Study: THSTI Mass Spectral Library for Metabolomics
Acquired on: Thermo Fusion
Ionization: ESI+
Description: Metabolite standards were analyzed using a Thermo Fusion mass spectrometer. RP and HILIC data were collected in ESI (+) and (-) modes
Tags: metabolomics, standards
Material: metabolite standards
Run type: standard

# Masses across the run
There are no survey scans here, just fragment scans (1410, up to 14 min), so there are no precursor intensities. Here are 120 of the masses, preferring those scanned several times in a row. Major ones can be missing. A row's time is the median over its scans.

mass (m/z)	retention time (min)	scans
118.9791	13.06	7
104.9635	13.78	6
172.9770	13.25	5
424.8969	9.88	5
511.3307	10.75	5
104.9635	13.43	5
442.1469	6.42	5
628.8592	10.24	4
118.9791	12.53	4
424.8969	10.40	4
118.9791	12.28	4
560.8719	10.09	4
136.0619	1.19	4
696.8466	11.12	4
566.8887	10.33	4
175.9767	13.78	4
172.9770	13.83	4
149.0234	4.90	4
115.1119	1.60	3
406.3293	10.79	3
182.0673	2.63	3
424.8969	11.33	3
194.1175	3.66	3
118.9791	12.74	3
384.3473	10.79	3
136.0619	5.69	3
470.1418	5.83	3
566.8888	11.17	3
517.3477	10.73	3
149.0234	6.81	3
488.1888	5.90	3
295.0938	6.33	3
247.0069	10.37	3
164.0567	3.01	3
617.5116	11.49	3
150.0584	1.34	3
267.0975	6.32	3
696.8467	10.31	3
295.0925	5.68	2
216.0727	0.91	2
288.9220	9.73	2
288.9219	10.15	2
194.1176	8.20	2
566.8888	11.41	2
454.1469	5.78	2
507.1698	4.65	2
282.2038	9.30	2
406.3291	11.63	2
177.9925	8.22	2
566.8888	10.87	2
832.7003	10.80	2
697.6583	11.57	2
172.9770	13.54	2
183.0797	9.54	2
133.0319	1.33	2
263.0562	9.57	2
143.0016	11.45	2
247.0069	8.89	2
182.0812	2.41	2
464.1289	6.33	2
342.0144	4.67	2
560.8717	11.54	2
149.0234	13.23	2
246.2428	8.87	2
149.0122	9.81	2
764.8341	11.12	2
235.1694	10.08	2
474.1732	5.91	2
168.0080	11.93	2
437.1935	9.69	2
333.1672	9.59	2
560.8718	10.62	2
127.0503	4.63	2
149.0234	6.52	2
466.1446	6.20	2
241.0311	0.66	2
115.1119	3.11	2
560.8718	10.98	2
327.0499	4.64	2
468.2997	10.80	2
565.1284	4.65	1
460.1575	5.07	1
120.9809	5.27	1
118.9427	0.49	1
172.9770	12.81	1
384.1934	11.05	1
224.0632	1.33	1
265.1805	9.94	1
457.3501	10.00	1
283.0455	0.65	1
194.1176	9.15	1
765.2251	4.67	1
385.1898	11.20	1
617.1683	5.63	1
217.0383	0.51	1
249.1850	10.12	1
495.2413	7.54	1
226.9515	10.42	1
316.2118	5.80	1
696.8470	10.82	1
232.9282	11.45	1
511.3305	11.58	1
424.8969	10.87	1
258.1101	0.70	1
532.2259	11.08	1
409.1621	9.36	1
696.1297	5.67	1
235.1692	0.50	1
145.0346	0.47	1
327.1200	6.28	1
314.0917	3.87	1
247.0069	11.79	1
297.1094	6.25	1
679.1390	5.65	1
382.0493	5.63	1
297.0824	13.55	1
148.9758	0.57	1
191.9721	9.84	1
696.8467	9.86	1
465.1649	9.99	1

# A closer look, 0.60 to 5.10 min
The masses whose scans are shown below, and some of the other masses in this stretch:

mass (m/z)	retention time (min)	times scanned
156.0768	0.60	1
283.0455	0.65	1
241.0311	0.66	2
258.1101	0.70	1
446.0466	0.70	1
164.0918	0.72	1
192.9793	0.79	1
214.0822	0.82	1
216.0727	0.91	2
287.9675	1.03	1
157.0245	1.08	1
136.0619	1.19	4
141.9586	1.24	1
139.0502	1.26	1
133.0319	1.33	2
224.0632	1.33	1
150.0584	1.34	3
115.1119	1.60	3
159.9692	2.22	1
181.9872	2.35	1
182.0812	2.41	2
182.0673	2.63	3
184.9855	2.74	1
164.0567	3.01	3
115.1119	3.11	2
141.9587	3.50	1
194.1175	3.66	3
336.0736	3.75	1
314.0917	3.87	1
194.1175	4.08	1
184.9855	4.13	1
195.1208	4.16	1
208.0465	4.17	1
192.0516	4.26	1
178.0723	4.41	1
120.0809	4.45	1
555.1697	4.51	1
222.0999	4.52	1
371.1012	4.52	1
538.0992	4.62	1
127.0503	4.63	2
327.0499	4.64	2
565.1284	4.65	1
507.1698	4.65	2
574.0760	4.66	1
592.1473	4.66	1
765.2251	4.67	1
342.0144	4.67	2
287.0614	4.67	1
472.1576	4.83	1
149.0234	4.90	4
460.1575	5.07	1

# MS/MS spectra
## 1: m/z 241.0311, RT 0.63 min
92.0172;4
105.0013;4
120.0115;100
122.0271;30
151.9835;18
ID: C6H12N2O4S2, [M+H]+: Cystine or an isomer (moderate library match). NC(CSSCC(N)C(=O)O)C(=O)O.
Assigned peaks:
92.0172 C2H6NOS+
120.0115 C3H6NO2S+
122.0271 C3H8NO2S+
151.9835 C3H6NO2S2+

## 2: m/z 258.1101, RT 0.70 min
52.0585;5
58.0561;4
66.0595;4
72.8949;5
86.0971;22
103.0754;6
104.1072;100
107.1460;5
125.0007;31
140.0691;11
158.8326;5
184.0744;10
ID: Tentative formulas, best first: C10H21KNO4+ 0.11. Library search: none.

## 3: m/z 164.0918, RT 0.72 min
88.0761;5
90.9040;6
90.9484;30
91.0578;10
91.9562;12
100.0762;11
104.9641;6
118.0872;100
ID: Tentatively Bicine, O=C(O)CN(CCO)CCO (C6H13NO4, [M+H]+).
Possible structures for C6H13NO4 [M+H]+ (probability):
Bicine, O=C(O)CN(CCO)CCO, p=0.64
none of these, p=0.36
Assigned peaks:
88.0761 C4H10NO+
100.0762 C5H10NO+
118.0872 C5H12NO2+

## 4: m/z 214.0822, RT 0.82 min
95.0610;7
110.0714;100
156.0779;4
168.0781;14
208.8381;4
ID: Likely formula C8H11N3O4 ([M+H]+, ion C8H12N3O4+).
Possible structures for C8H11N3O4 [M+H]+ (probability):
3-(1H-imidazol-5-yl)-2-(methoxycarbonylamino)propanoic acid, COC(=O)NC(Cc1cnc[nH]1)C(=O)O, p=0.07
O=C(CO)NC(Cc1cnc[nH]1)C(=O)O (in silico), p=0.06
2-[2-[(2-methylpyrazol-3-yl)amino]-2-oxoethoxy]acetic acid, Cn1nccc1NC(=O)COCC(=O)O, p=0.04
none of these, p=0.83
Assigned peaks:
95.0610 C5H7N2+
110.0714 C5H8N3+
156.0779 C6H10N3O2+

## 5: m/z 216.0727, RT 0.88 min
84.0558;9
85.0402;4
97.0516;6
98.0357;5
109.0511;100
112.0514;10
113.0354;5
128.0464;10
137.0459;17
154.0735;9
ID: Likely formula C6H9N5O4 ([M+H]+, ion C6H10N5O4+).
Assigned peaks:
84.0558 C3H6N3+
85.0402 C3H5N2O+
98.0357 C3H4N3O+
109.0511 C4H5N4+
112.0514 C4H6N3O+
113.0354 C4H5N2O2+
128.0464 C4H6N3O2+
137.0459 C5H5N4O+
154.0735 C5H8N5O+

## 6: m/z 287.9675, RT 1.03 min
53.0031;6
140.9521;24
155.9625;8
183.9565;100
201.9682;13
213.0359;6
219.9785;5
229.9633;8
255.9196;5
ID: Reads as inorganic or metal-containing ion.

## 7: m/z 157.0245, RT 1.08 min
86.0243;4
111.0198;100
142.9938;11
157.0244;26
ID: Tentatively Orotic acid, O=C(O)c1cc(O)nc(O)n1 or a related isomer (C5H4N2O4, [M+H]+).
Possible structures for C5H4N2O4 [M+H]+ (probability):
Orotic acid, O=C(O)c1cc(O)nc(O)n1, p=0.46
none of these, p=0.54
Assigned peaks:
86.0243 C3H4NO2+
111.0198 C4H3N2O2+
157.0244 precursor

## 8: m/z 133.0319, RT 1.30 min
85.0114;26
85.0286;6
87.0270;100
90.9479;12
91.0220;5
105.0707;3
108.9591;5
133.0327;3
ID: Likely formula C5H8O2S ([M+H]+, ion C5H9O2S+).
Possible structures for C5H8O2S [M+H]+ (probability):
3-methylsulfanyloxolan-2-one, CSC1CCOC1=O, p=0.12
none of these, p=0.88
Assigned peaks:
85.0114 C4H5S+
85.0286 C4H5O2+
87.0270 C4H7S+
91.0220 C3H7OS+
133.0327 precursor

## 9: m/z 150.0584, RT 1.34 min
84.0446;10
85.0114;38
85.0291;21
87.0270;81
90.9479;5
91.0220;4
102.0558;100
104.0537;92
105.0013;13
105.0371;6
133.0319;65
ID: Tentatively Methionine, CSCCC(N)C(=O)O (C5H11NO2S, [M+H]+).
Possible structures for C5H11NO2S [M+H]+ (probability):
Methionine, CSCCC(N)C(=O)O, p=0.61
none of these, p=0.39
Assigned peaks:
84.0446 C4H6NO+
85.0114 C4H5S+
85.0291 C4H5O2+
87.0270 C4H7S+
91.0220 C3H7OS+
102.0558 C4H8NO2+
104.0537 C4H10NS+
105.0013 C3H5O2S+
105.0371 C4H9OS+
133.0319 C5H9O2S+

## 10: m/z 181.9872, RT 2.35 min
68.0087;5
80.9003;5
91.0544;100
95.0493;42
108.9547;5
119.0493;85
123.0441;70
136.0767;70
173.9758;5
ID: No formula scored well. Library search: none.

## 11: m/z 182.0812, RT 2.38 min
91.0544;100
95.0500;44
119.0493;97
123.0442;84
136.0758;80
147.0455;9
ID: Tyrosine, C9H11NO3, [M+H]+, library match (level 2). SMILES NC(Cc1ccc(O)cc1)C(=O)O.
Assigned peaks:
91.0544 C7H7+ benzyl/tropylium
95.0500 C6H7O+ from *c1ccc(O)cc1
119.0493 C8H7O+
123.0442 C7H7O2+
136.0758 C8H10NO+ tyrosine immonium

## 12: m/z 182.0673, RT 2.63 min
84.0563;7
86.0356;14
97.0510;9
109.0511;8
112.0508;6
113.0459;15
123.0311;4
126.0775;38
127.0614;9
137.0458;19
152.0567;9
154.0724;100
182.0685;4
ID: Likely formula C6H7N5O2 ([M+H]+, ion C6H8N5O2+).
Possible structures for C6H7N5O2 [M+H]+ (probability):
2-amino-4a,5,7,8-tetrahydropteridine-4,6-dione, NC1=NC(=O)C2NC(=O)CNC2=N1, p=0.17
Nc1ncnc(NC=O)c1NC=O (in silico), p=0.05
Nc1nc(=O)c2c(c(=O)[nH]1)NCN2, p=0.04
2-amino-9-methyl-1,7-dihydropurine-6,8-dione, Cn1c(=O)[nH]c2c(=O)[nH]c(N)nc21, p=0.03
none of these, p=0.71
Assigned peaks:
84.0563 C3H6N3+
109.0511 C4H5N4+
112.0508 C4H6N3O+
127.0614 C4H7N4O+
137.0458 C5H5N4O+
152.0567 C5H6N5O+
154.0724 C5H8N5O+
182.0685 precursor

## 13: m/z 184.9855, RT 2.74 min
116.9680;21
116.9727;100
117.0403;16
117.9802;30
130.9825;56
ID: Reads as inorganic or metal-containing ion.

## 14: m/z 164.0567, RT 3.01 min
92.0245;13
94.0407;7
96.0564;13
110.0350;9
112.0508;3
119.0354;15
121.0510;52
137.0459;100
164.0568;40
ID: [M+H]+, C6H5N5O, N=c1nc(O)c2nccnc2[nH]1, Pterin [level 2].
Assigned peaks:
92.0245 C4H2N3+
94.0407 C4H4N3+
96.0564 C4H6N3+
110.0350 C4H4N3O+
119.0354 C5H3N4+
121.0510 C5H5N4+
137.0459 C5H5N4O+
164.0568 precursor

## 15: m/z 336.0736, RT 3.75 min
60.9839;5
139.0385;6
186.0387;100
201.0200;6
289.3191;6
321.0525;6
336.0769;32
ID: Tentatively 5'-Deoxy-5'-(methylsulfinyl)adenosine, C[S+]([O-])CC1OC(n2cnc3c(N)ncnc32)C(O)C1O (C11H15N5O4S, [M+Na]+). This ion alone may not settle the call.
Assigned peaks:
139.0385 C7H7O3+
186.0387 C6H5N5NaO+
336.0769 precursor

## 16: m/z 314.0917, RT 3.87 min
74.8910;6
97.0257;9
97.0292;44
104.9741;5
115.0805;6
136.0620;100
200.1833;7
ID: Tentatively 5'-Deoxy-5'-(methylsulfinyl)adenosine, C[S+]([O-])CC1OC(n2cnc3c(N)ncnc32)C(O)C1O (C11H15N5O4S, [M+H]+). This scan alone may not settle the call.
Possible structures for C11H15N5O4S [M+H]+ (probability):
5'-Deoxy-5'-(methylsulfinyl)adenosine, C[S+]([O-])CC1OC(n2cnc3c(N)ncnc32)C(O)C1O, p=0.59
none of these, p=0.41
Assigned peaks:
97.0292 C5H5O2+
136.0620 C5H6N5+

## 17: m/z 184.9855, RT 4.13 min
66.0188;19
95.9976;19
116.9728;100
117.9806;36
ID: Reads as inorganic or metal-containing ion.

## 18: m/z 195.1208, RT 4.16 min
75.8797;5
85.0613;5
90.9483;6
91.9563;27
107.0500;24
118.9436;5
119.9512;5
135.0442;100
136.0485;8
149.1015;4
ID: Ion formula C11H16NO2+; adduct and structure open. What was isolated is the M+1 isotope of that ion.

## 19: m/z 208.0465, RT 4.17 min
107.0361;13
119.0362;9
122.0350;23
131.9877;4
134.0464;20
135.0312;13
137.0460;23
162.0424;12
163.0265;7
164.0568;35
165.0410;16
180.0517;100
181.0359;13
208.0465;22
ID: Likely formula C7H5N5O3 ([M+H]+, ion C7H6N5O3+).
Possible structures for C7H5N5O3 [M+H]+ (probability):
Pterin-6-carboxylic acid, N=c1nc(O)c2nc(C(=O)O)cnc2[nH]1, p=0.23
none of these, p=0.77
Assigned peaks:
107.0361 C4H3N4+
119.0362 C5H3N4+
122.0350 C5H4N3O+
134.0464 C5H4N5+
135.0312 C5H3N4O+
137.0460 C5H5N4O+
164.0568 C6H6N5O+
165.0410 C6H5N4O2+
180.0517 C6H6N5O2+
181.0359 C6H5N4O3+
208.0465 precursor

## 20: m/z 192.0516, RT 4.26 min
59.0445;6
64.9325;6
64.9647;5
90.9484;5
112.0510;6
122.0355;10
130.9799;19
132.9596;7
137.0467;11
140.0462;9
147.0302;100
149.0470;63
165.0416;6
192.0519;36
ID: Likely formula C7H5N5O2 ([M+H]+, ion C7H6N5O2+).
Possible structures for C7H5N5O2 [M+H]+ (probability):
7-amino-8H-pyrazino[2,3-e][1,3]diazepine-5,9-dione, Nc1nc(=O)c2nccnc2c(=O)[nH]1, p=0.17
2-amino-4-oxo-1H-pteridine-6-carbaldehyde, Nc1nc(=O)c2nc(C=O)cnc2[nH]1, p=0.15
ADG, NC(=O)C1=C2C(=O)N=C(N)N=C2N=C1, p=0.09
none of these, p=0.59
Assigned peaks:
122.0355 C5H4N3O+
137.0467 C5H5N4O+
149.0470 C6H5N4O+
165.0416 C6H5N4O2+
192.0519 precursor

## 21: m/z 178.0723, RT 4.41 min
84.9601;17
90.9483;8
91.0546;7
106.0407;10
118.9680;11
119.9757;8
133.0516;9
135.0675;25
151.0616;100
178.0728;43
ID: Likely formula C7H7N5O ([M+H]+, ion C7H8N5O+).
Possible structures for C7H7N5O [M+H]+ (probability):
2-Amino-4-hydroxypteridine, Cc1cnc2[nH]c(=N)nc(O)c2n1, p=0.12
2-amino-7-methylpteridin-4-ol, Cc1cnc2c(O)nc(N)nc2n1, p=0.04
none of these, p=0.84
Assigned peaks:
106.0407 C5H4N3+
133.0516 C6H5N4+
135.0675 C6H7N4+
151.0616 C6H7N4O+
178.0728 precursor

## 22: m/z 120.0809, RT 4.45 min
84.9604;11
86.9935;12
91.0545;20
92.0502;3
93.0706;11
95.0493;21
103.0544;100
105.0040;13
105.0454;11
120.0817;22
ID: Ion formula C8H10N+; adduct and structure open.
Assigned peaks:
91.0545 C7H7+
93.0706 C7H9+
103.0544 C8H7+
120.0817 precursor

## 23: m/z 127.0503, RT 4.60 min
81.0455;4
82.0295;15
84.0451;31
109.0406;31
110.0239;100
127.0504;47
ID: Likely formula C5H6N2O2 ([M+H]+, ion C5H7N2O2+). Likely class: Diazines.
Possible structures for C5H6N2O2 [M+H]+ (probability):
Thymine, Cc1cnc(O)nc1O, p=0.16
6-methyl-1H-pyrimidine-2,4-dione, Cc1cc(=O)[nH]c(=O)[nH]1, p=0.07
none of these, p=0.77
Assigned peaks:
81.0455 C4H5N2+
82.0295 C4H4NO+
84.0451 C4H6NO+
109.0406 C5H5N2O+
110.0239 C5H4NO2+
127.0504 precursor

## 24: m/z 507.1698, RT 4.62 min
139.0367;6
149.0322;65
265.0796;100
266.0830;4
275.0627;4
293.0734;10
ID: Ion formula C20H28N4NaO10+; adduct and structure open.
Assigned peaks:
139.0367 C5H8NaO3+
149.0322 C5H6N2NaO2+
265.0796 C10H14N2NaO5+
275.0627 C8H11N4O7+
293.0734 C8H13N4O8+

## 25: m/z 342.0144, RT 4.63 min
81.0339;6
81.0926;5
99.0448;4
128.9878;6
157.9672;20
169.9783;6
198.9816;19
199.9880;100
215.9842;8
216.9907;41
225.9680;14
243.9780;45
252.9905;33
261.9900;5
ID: Reads as inorganic or metal-containing ion.

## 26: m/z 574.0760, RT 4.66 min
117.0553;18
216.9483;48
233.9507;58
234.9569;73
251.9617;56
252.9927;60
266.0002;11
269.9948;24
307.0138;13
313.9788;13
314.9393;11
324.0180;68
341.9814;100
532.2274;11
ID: Reads as inorganic or metal-containing ion.

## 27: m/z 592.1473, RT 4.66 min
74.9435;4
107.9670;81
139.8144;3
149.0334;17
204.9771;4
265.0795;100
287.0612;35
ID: No formula scored well. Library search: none.

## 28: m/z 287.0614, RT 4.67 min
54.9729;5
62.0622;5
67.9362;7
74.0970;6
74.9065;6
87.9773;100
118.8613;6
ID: Reads as inorganic or metal-containing ion.

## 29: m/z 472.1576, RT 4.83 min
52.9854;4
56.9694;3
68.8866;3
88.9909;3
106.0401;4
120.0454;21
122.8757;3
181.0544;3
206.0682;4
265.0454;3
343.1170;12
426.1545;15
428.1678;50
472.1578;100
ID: Mass differences fit CO2 to 428.1678. No formula scored well. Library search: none.

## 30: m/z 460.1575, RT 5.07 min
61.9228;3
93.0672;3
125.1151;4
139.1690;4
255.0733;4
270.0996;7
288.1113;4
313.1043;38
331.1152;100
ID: Mass differences fit C5H7NO3 to 331.1152. No formula scored well. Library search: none.

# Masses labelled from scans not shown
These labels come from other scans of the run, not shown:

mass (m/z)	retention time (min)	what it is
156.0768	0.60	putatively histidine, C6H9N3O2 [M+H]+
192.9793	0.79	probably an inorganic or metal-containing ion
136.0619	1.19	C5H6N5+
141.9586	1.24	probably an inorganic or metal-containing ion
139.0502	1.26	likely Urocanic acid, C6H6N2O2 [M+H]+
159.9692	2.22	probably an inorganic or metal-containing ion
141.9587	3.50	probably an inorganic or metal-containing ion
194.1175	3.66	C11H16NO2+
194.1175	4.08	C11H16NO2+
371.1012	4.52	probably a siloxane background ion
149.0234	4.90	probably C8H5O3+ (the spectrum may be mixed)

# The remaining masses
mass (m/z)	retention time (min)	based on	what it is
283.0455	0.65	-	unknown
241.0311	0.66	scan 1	tentatively Cystine or an isomer, C6H12N2O4S2 [M+H]+
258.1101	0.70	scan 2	unknown
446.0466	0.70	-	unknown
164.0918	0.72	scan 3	tentatively Bicine, C6H13NO4 [M+H]+, usually a lab contaminant
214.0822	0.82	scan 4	probably C8H11N3O4 [M+H]+
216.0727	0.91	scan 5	probably C6H9N5O4 [M+H]+
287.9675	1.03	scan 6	probably an inorganic or metal-containing ion
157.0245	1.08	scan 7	tentatively Orotic acid or an isomer, C5H4N2O4 [M+H]+
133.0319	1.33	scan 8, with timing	probably [M+H-NH3]+ of the molecule that gives 150.0584 (tentatively Methionine)
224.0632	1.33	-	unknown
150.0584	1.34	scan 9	tentatively Methionine, C5H11NO2S [M+H]+
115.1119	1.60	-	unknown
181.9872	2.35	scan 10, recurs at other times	unknown (perhaps background, or a peak's tail)
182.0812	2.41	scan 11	putatively Tyrosine, C9H11NO3 [M+H]+
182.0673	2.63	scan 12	probably C6H7N5O2 [M+H]+
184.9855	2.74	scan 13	probably an inorganic or metal-containing ion
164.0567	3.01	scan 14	putatively Pterin, C6H5N5O [M+H]+
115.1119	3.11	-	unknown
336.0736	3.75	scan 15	tentatively 5'-Deoxy-5'-(methylsulfinyl)adenosine, C11H15N5O4S [M+Na]+
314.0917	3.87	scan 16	tentatively 5'-Deoxy-5'-(methylsulfinyl)adenosine, C11H15N5O4S [M+H]+
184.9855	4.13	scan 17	probably an inorganic or metal-containing ion
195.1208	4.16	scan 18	perhaps an isotope peak of C11H16NO2+
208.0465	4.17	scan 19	probably C7H5N5O3 [M+H]+
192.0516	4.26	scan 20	probably C7H5N5O2 [M+H]+
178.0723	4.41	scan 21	probably C7H7N5O [M+H]+
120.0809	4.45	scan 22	C8H10N+
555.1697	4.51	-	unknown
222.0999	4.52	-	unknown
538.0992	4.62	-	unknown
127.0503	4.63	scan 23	probably C5H6N2O2 [M+H]+
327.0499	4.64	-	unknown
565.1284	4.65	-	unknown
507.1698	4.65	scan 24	C20H28N4NaO10+
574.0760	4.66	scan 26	probably an inorganic or metal-containing ion
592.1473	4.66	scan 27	unknown
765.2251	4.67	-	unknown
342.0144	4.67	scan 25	probably an inorganic or metal-containing ion
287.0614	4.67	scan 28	probably an inorganic or metal-containing ion
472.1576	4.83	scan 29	unknown
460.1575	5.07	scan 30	unknown

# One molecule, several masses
- At 1.34 min, 2 masses probably come from one molecule, tentatively Methionine (C5H11NO2S): 150.0584 [M+H]+ and 133.0319 [M+H-NH3]+.